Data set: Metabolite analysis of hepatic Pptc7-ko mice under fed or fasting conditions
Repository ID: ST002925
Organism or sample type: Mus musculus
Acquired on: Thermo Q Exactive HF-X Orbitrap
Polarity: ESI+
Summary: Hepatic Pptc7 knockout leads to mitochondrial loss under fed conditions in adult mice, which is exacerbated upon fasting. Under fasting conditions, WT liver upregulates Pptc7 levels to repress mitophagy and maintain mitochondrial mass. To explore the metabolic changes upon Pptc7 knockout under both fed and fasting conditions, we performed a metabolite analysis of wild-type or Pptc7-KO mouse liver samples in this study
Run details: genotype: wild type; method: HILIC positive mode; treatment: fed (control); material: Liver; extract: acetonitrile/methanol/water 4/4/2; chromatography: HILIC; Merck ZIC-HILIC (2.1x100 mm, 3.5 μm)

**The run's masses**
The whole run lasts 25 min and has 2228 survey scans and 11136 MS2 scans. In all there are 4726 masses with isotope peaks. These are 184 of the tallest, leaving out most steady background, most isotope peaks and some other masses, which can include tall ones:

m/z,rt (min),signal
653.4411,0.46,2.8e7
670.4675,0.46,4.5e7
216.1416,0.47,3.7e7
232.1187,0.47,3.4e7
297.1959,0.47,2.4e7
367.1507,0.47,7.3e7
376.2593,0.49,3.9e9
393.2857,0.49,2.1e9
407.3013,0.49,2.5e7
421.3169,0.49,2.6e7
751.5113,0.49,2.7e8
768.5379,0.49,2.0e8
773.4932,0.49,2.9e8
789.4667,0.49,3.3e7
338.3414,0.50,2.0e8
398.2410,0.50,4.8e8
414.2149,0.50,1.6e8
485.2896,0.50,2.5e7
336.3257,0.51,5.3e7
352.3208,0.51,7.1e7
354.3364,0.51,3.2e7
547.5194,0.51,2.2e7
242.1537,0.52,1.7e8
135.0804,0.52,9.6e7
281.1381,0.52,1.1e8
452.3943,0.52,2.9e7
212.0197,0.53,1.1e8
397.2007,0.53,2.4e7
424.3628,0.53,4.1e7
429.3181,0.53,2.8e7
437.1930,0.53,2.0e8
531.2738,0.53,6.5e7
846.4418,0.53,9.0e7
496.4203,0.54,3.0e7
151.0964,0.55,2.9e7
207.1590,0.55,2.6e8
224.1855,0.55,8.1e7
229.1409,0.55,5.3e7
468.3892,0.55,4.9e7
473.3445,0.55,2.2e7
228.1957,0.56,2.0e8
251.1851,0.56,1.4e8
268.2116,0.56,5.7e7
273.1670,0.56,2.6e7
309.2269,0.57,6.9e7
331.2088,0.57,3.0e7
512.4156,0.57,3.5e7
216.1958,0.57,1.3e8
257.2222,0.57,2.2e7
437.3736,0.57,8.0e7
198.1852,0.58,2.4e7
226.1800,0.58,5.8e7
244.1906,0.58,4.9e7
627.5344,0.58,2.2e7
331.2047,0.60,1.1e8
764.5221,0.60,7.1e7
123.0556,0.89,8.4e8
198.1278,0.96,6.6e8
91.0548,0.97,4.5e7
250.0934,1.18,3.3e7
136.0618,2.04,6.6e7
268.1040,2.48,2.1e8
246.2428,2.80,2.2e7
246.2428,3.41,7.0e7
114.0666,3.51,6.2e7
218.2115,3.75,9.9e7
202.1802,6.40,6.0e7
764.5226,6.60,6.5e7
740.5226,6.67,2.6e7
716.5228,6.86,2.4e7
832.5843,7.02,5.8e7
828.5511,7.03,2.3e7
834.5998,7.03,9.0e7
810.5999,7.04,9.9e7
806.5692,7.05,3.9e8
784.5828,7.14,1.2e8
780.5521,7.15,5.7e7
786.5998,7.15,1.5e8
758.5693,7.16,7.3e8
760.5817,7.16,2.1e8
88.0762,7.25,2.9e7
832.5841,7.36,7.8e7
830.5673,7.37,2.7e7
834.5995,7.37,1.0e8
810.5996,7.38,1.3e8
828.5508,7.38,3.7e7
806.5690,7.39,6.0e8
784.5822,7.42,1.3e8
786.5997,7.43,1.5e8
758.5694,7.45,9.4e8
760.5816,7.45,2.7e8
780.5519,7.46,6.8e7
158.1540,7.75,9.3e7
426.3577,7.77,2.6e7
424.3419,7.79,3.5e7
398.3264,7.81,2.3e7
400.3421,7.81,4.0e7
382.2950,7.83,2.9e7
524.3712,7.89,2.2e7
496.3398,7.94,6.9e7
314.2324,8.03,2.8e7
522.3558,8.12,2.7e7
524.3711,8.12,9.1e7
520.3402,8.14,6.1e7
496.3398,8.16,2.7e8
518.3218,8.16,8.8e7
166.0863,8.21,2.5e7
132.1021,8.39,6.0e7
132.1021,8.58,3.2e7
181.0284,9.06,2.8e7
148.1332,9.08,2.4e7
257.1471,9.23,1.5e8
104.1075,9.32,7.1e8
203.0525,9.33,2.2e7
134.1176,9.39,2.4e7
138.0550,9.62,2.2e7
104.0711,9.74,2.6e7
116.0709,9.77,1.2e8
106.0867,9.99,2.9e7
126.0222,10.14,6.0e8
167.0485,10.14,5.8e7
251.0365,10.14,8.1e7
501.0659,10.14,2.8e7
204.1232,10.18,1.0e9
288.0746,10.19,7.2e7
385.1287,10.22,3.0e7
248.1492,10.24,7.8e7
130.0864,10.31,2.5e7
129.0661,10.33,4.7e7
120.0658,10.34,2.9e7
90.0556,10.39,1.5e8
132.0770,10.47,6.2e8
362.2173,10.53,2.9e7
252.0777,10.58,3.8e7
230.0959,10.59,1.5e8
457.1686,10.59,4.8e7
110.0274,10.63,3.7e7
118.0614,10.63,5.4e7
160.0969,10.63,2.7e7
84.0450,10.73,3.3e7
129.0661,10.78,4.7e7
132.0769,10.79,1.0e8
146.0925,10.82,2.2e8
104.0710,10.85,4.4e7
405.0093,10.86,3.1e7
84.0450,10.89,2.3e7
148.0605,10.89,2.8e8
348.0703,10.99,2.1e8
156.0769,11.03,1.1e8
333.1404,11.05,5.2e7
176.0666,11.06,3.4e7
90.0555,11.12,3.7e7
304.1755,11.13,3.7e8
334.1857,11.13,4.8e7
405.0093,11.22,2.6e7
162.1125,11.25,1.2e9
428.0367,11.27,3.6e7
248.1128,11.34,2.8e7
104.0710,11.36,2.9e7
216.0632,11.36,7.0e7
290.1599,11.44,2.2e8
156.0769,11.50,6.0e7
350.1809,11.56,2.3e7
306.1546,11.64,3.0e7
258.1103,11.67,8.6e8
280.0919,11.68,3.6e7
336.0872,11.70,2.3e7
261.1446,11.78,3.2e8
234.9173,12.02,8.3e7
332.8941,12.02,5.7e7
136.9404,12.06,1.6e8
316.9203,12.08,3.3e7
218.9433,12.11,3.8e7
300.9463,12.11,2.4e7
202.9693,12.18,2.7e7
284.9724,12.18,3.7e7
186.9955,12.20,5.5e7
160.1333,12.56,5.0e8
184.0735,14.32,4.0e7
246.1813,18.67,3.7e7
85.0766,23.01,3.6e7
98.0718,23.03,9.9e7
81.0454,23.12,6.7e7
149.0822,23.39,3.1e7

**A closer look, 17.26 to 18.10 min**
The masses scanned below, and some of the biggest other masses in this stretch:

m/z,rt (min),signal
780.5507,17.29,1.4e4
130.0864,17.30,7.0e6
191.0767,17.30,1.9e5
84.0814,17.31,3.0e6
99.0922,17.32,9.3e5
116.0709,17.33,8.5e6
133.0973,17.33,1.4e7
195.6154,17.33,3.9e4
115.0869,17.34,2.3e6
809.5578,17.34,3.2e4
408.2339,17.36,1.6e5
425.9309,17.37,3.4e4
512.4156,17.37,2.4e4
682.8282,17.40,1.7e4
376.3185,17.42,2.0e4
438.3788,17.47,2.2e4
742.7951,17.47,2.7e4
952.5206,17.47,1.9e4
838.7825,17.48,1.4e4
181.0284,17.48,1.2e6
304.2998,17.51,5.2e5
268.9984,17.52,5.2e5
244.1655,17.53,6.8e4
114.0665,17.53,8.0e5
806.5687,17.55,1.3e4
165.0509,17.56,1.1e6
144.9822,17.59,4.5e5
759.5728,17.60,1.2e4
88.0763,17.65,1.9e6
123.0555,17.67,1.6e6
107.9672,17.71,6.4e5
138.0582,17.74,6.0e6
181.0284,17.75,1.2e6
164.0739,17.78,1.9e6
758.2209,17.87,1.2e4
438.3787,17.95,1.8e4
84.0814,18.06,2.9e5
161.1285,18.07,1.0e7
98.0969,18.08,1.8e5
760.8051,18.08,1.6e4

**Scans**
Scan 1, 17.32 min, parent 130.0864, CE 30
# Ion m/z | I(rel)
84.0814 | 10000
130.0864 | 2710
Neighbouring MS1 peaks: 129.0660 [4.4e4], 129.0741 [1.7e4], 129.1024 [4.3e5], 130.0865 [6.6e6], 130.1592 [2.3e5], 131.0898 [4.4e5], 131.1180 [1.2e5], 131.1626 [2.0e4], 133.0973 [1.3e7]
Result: Tentatively Pipecolic acid, O=C(O)C1CCCCN1 (C6H11NO2, [M+H]+).
Ranked candidates for C6H11NO2 [M+H]+: Pipecolic acid, O=C(O)C1CCCCN1: 0.67; none of these: 0.33
Peaks: m/z 84.0814 C5H10N+ loss of CH2O2; m/z 130.0864 C6H12NO2+ precursor

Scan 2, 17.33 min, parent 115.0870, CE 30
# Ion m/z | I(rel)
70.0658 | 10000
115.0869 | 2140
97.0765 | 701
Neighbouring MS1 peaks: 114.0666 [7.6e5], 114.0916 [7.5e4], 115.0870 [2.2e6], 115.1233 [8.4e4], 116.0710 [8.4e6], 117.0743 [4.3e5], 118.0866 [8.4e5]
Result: Likely formula C5H10N2O ([M+H]+, ion C5H11N2O+).
Ranked candidates: 3-aminopiperidin-2-one, NC1CCCNC1=O as [M+H]+: 0.43; Ornithine, NCCCC(N)C(=O)O as [M+H-H2O]+: 0.26; none of these: 0.31
Peaks: m/z 70.0658 C4H8N+ loss of CH3NO; m/z 97.0765 C5H9N2+ loss of H2O; m/z 115.0869 C5H11N2O+ precursor

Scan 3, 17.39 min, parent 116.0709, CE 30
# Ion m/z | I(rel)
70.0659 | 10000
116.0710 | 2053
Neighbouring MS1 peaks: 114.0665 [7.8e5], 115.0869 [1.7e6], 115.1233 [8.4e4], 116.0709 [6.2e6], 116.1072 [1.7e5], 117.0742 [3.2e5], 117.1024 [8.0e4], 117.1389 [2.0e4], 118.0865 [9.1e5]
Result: Proline, O=C(O)C1CCCN1; C5H9NO2, [M+H]+. No standard was run. Likely class: Carboxylic acids and derivatives.
Ranked candidates for C5H9NO2 [M+H]+: Proline, O=C(O)C1CCCN1: 0.92; none of these: 0.08
Peaks: m/z 70.0659 C4H8N+ pyrrolinium (proline/pyrrolidine immonium); m/z 116.0710 C5H10NO2+ precursor

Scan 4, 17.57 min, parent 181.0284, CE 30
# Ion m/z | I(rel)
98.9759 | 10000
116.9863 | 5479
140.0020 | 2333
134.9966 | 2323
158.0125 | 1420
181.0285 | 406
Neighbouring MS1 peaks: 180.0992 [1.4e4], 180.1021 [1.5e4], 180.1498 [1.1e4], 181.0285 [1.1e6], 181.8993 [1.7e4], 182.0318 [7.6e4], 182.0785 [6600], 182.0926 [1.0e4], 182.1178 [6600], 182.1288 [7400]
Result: Probably not a sample metabolite as such: calcium adduct ion, CaC6H9N2O2+.

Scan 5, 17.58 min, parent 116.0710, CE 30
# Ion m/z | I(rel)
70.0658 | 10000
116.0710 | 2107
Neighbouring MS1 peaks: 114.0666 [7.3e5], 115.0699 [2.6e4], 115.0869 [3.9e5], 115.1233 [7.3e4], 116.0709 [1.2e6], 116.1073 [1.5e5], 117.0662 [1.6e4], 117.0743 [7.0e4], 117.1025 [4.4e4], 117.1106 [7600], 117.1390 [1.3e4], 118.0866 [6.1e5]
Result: [M+H]+ of C5H9NO2; probably Proline, O=C(O)C1CCCN1 or a near isomer.
Ranked candidates for C5H9NO2 [M+H]+: Proline, O=C(O)C1CCCN1: 0.49; none of these: 0.51
Peaks: m/z 70.0658 C4H8N+ loss of CH2O2; m/z 116.0710 C5H10NO2+ precursor

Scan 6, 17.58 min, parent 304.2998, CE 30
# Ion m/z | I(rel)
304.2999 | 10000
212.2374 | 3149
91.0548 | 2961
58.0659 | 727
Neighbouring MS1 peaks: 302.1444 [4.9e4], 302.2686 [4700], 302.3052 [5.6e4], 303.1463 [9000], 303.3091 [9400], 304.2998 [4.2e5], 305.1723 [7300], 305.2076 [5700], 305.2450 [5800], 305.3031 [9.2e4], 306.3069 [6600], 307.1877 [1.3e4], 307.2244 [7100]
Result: Tentatively Benzododecinium, CCCCCCCCCCCC[N+](C)(C)Cc1ccccc1 or a related isomer (C21H38N, [M]+). Likely class: Benzene and substituted derivatives.
Peaks: m/z 58.0659 C3H8N+; m/z 91.0548 C7H7+; m/z 212.2374 C14H30N+ loss of C7H8; m/z 304.2999 C21H38N+ precursor

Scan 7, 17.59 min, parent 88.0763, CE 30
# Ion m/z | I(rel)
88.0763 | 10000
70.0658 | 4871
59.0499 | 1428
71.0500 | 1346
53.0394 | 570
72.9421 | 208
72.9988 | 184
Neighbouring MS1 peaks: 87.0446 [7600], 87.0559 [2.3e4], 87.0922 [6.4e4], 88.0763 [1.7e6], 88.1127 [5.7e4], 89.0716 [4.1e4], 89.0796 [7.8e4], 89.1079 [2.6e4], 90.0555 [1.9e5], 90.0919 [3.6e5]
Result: Likely formula C4H9NO ([M+H]+, ion C4H10NO+).
Ranked candidates for C4H9NO [M+H]+: 3-aminobut-3-en-2-ol, C=C(N)C(C)O: 0.12; 1-aminobut-3-en-1-ol, C=CCC(N)O: 0.04; 2-methylazetidin-2-ol, CC1(O)CCN1: 0.04; none of these: 0.80
Peaks: m/z 53.0394 C4H5+ loss of H2O + NH3; m/z 59.0499 C3H7O+ loss of CH3N; m/z 70.0658 C4H8N+ loss of H2O; m/z 71.0500 C4H7O+ loss of NH3; m/z 88.0763 C4H10NO+ precursor

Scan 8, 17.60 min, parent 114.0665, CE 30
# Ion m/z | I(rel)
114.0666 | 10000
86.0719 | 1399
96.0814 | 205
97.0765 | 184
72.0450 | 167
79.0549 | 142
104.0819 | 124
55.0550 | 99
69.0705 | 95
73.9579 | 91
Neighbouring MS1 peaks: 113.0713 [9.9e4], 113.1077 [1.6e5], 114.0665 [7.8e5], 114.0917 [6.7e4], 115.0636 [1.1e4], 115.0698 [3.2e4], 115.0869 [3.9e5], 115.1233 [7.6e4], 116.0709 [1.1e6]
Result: Tentatively Creatinine, CN1CC(=O)NC1=N or a related isomer (C4H7N3O, [M+H]+). Likely class: Carboxylic acids and derivatives.
Ranked candidates: Creatinine, CN1CC(=O)NC1=N as [M+H]+: 0.38; Creatine, CN(CC(=O)O)C(=N)N as [M+H-H2O]+: 0.07; none of these: 0.55
Peaks: m/z 72.0450 C3H6NO+ loss of CH2N2; m/z 86.0719 C3H8N3+ loss of CO; m/z 114.0666 C4H8N3O+ precursor

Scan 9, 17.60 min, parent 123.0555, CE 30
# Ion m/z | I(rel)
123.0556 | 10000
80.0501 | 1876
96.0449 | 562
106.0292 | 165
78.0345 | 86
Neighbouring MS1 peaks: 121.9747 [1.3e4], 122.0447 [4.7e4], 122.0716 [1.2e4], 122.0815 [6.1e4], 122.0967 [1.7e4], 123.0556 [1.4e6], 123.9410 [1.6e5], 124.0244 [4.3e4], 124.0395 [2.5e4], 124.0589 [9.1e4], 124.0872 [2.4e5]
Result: Tentatively Nicotinamide, NC(=O)c1cccnc1 (C6H6N2O, [M+H]+).
Ranked candidates for C6H6N2O [M+H]+: Nicotinamide, NC(=O)c1cccnc1: 0.65; none of these: 0.35
Peaks: m/z 78.0345 C5H4N+ loss of CH3NO; m/z 80.0501 C5H6N+ loss of HNCO; m/z 96.0449 C5H6NO+ loss of HCN; m/z 106.0292 C6H4NO+ loss of NH3; m/z 123.0556 C6H7N2O+ precursor

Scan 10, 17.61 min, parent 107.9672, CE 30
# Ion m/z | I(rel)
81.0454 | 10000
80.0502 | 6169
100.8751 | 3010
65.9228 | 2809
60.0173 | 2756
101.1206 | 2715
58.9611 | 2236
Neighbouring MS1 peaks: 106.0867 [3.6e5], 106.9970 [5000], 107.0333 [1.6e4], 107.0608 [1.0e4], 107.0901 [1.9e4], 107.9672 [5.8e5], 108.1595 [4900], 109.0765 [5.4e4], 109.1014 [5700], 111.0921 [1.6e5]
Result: Not annotated.

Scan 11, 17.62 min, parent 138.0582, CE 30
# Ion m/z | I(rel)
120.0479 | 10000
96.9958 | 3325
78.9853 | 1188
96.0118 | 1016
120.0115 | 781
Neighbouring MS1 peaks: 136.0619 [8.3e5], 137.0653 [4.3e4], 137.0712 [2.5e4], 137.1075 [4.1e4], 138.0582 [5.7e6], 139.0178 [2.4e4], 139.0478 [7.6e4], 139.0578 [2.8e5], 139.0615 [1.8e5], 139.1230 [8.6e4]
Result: Mass differences fit H2O to 120.0479, C3H6 to 96.0118, C3H9N to 78.9853.

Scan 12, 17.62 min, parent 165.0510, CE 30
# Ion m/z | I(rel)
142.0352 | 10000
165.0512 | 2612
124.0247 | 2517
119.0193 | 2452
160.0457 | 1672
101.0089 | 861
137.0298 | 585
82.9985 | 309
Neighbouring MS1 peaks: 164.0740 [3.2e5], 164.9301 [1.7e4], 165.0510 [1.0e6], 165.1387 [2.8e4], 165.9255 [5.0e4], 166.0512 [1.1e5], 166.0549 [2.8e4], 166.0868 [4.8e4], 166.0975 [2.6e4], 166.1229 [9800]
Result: Probably not a sample metabolite as such: magnesium adduct ion, MgC6H9N2O2+.

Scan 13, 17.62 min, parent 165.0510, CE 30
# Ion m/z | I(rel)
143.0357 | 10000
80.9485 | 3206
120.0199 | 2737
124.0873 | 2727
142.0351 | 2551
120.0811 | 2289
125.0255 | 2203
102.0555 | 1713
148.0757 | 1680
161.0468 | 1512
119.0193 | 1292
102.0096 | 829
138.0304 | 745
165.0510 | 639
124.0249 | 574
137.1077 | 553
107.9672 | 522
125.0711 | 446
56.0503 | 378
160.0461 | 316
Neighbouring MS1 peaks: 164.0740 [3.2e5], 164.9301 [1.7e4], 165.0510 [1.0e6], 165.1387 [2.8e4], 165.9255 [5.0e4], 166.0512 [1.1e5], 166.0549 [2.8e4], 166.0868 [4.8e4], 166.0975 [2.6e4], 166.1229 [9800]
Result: Probably not a sample metabolite as such: magnesium adduct ion, MgC6H9N2O2+. A better scan would help confirm this.

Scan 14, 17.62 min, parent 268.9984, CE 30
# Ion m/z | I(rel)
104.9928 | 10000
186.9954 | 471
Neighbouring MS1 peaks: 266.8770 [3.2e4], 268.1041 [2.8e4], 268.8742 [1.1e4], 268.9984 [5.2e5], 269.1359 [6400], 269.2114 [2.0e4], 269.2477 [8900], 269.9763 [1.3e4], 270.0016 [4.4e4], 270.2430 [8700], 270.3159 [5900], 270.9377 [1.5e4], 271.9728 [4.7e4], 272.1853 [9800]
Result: Probably not a sample metabolite as such: salt cluster ion, C6H9O6Na4+.

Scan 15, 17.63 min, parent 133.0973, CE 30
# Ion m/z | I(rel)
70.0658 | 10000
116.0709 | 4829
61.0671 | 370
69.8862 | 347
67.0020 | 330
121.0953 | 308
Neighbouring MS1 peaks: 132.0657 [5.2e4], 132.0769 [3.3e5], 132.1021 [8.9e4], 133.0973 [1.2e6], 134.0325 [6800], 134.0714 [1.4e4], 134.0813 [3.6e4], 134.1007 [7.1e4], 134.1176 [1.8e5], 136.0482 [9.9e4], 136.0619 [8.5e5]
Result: This mass peaks at the same time as that of scan 3, and the two masses fit one molecule, C5H9NO2, as [M+H]+ there and [M+NH4]+ here. Without that clue: Likely Ornithine, NCCCC(N)C(=O)O (C5H12N2O2, [M+H]+). Likely class: Carboxylic acids and derivatives.
Ranked candidates for C5H12N2O2 [M+H]+: Ornithine, NCCCC(N)C(=O)O: 0.82; none of these: 0.18
Peaks: m/z 70.0658 C4H8N+ loss of CH5NO2; m/z 116.0709 C5H10NO2+ loss of NH3

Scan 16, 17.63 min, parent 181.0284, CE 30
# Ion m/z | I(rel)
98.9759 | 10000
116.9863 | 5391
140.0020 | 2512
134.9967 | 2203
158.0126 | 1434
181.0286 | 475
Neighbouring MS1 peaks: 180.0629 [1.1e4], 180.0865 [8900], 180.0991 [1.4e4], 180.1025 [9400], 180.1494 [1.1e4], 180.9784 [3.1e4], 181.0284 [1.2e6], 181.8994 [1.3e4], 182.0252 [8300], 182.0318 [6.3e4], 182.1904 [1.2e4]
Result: Probably not a sample metabolite as such: calcium adduct ion, CaC6H9N2O2+.

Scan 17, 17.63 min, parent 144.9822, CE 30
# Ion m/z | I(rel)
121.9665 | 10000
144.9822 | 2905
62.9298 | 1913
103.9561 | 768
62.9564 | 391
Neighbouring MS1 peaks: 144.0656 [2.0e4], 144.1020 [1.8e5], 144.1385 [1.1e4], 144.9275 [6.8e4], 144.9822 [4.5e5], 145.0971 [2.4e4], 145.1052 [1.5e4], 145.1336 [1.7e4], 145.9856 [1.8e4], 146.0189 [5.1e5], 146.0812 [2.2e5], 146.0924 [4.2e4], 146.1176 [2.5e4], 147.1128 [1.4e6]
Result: Likely inorganic or metal-containing ion.

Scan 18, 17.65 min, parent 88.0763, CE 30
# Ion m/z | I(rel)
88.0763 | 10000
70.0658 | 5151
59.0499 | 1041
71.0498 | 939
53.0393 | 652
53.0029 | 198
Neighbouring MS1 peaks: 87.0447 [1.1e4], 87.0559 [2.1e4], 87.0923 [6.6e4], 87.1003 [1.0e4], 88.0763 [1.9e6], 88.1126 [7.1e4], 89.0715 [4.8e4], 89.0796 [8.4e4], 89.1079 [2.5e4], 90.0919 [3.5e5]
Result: Likely formula C4H9NO ([M+H]+, ion C4H10NO+).
Ranked candidates for C4H9NO [M+H]+: 3-aminobut-3-en-2-ol, C=C(N)C(C)O: 0.12; 1-aminobut-3-en-1-ol, C=CCC(N)O: 0.04; 2-methylazetidin-2-ol, CC1(O)CCN1: 0.04; none of these: 0.80
Peaks: m/z 53.0393 C4H5+ loss of H2O + NH3; m/z 59.0499 C3H7O+ loss of CH3N; m/z 70.0658 C4H8N+ loss of H2O; m/z 71.0498 C4H7O+ loss of NH3; m/z 88.0763 C4H10NO+ precursor

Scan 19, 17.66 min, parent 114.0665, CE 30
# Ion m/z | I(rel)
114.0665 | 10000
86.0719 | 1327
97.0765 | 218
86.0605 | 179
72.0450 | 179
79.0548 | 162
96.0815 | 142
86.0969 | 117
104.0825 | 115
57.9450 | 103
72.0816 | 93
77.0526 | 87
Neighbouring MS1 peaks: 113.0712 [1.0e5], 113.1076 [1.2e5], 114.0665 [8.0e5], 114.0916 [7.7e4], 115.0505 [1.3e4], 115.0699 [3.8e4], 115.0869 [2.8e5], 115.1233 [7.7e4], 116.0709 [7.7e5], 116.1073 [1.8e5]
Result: Tentatively Creatinine, CN1CC(=O)NC1=N or a related isomer (C4H7N3O, [M+H]+). Likely class: Carboxylic acids and derivatives.
Ranked candidates: Creatinine, CN1CC(=O)NC1=N as [M+H]+: 0.37; Creatine, CN(CC(=O)O)C(=N)N as [M+H-H2O]+: 0.07; none of these: 0.56
Peaks: m/z 72.0450 C3H6NO+ loss of CH2N2; m/z 86.0719 C3H8N3+ loss of CO; m/z 114.0665 C4H8N3O+ precursor

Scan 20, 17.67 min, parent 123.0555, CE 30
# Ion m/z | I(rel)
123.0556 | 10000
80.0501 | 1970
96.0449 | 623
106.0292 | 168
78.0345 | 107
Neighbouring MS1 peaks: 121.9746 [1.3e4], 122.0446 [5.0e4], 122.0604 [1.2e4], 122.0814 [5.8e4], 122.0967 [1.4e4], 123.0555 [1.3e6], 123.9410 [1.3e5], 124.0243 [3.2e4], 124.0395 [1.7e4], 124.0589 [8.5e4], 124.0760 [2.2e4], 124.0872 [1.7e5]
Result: Tentatively Nicotinamide, NC(=O)c1cccnc1 (C6H6N2O, [M+H]+).
Ranked candidates for C6H6N2O [M+H]+: Nicotinamide, NC(=O)c1cccnc1: 0.65; none of these: 0.35
Peaks: m/z 78.0345 C5H4N+ loss of CH3NO; m/z 80.0501 C5H6N+ loss of HNCO; m/z 96.0449 C5H6NO+ loss of HCN; m/z 106.0292 C6H4NO+ loss of NH3; m/z 123.0556 C6H7N2O+ precursor

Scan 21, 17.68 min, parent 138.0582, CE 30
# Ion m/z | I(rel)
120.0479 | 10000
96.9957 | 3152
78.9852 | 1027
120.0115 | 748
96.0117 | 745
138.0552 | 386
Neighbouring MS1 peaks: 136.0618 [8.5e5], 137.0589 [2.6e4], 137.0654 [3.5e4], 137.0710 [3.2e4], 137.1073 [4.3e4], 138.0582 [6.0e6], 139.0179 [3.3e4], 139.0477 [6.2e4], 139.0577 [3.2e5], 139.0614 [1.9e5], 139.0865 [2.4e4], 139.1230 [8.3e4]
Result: Mass differences fit H2O to 120.0479, C3H9N to 78.9852.

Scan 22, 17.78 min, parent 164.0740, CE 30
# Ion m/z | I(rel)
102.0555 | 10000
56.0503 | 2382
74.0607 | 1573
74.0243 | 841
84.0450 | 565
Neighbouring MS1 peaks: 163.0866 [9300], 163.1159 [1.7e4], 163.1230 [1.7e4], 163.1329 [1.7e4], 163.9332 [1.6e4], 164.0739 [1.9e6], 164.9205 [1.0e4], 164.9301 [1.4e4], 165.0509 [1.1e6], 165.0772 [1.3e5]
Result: Putatively S-methylmethionine (C6H14NO2S, [M]+): C[S+](C)CCC(N)C(=O)O. Compound class: Carboxylic acids and derivatives.
Peaks: m/z 56.0503 C3H6N+; m/z 74.0243 C2H4NO2+ loss of C4H10S; m/z 74.0607 C3H8NO+ loss of C3H6OS; m/z 84.0450 C4H6NO+; m/z 102.0555 C4H8NO2+ from *CCC(N)C(=O)O

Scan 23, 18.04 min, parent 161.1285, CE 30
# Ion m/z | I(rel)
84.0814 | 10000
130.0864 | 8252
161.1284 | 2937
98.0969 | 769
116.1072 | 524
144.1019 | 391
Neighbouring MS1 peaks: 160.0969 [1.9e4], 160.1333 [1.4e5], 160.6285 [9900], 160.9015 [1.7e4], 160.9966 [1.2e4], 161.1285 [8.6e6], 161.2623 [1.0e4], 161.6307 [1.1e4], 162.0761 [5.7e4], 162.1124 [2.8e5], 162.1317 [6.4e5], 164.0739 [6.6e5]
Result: N-Methyllysine, C7H16N2O2, [M+H]+, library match (level 2). SMILES CNCCCCC(N)C(=O)O.
Peaks: m/z 84.0814 C5H10N+ loss of C2H7NO2; m/z 98.0969 C6H12N+ loss of CH5NO2; m/z 116.1072 C6H14NO+ loss of CH3NO; m/z 130.0864 C6H12NO2+ loss of CH5N; m/z 144.1019 C7H14NO2+ loss of NH3; m/z 161.1284 C7H17N2O2+ precursor

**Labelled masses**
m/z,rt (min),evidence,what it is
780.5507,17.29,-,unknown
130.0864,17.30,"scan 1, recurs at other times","tentatively Pipecolic acid, C6H11NO2 [M+H]+ (perhaps background, or a peak's tail)"
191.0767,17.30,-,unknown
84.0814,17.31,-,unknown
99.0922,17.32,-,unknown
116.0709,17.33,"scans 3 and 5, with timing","Proline, C5H9NO2 [M+H]+, though it may just be [M+H-NH3]+ of the molecule that gives 133.0973 (likely Ornithine)"
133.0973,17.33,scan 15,"likely Ornithine, C5H12N2O2 [M+H]+"
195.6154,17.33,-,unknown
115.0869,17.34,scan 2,probably C5H10N2O [M+H]+
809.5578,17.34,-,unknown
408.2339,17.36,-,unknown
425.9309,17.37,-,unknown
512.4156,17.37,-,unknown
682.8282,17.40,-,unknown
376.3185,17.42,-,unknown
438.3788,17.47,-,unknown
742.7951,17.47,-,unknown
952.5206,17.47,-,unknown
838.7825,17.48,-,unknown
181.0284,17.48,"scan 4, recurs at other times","probably a calcium adduct ion (perhaps background, or a peak's tail)"
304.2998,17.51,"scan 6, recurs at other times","tentatively Benzododecinium or an isomer, C21H38N [M]+, usually a lab contaminant (perhaps background, or a peak's tail)"
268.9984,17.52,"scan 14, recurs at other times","probably a salt cluster ion (perhaps background, or a peak's tail)"
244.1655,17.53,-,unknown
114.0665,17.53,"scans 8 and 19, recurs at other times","tentatively Creatinine or an isomer, C4H7N3O [M+H]+ (perhaps background, or a peak's tail)"
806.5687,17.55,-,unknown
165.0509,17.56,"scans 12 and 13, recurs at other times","probably a magnesium adduct ion (perhaps background, or a peak's tail)"
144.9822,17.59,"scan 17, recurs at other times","probably an inorganic or metal-containing ion (perhaps background, or a peak's tail)"
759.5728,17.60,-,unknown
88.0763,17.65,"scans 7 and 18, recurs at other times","probably C4H9NO [M+H]+ (perhaps background, or a peak's tail)"
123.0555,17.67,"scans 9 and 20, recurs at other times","tentatively Nicotinamide, C6H6N2O [M+H]+ (perhaps background, or a peak's tail)"
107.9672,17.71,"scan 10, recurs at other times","unknown (perhaps background, or a peak's tail)"
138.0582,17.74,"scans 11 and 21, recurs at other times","unknown (perhaps background, or a peak's tail)"
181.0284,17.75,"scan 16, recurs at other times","probably a calcium adduct ion (perhaps background, or a peak's tail)"
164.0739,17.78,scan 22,"putatively S-methylmethionine, C6H14NO2S [M]+"
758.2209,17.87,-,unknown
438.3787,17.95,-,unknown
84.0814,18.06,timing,probably an in-source fragment of the molecule that gives 161.1285 (putatively N-Methyllysine)
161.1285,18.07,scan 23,"putatively N-Methyllysine, C7H16N2O2 [M+H]+"
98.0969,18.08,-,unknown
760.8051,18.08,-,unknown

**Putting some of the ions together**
- At 18.07 min, 2 masses probably come from one molecule, putatively N-Methyllysine (C7H16N2O2): 161.1285 [M+H]+ and 84.0814 fragment.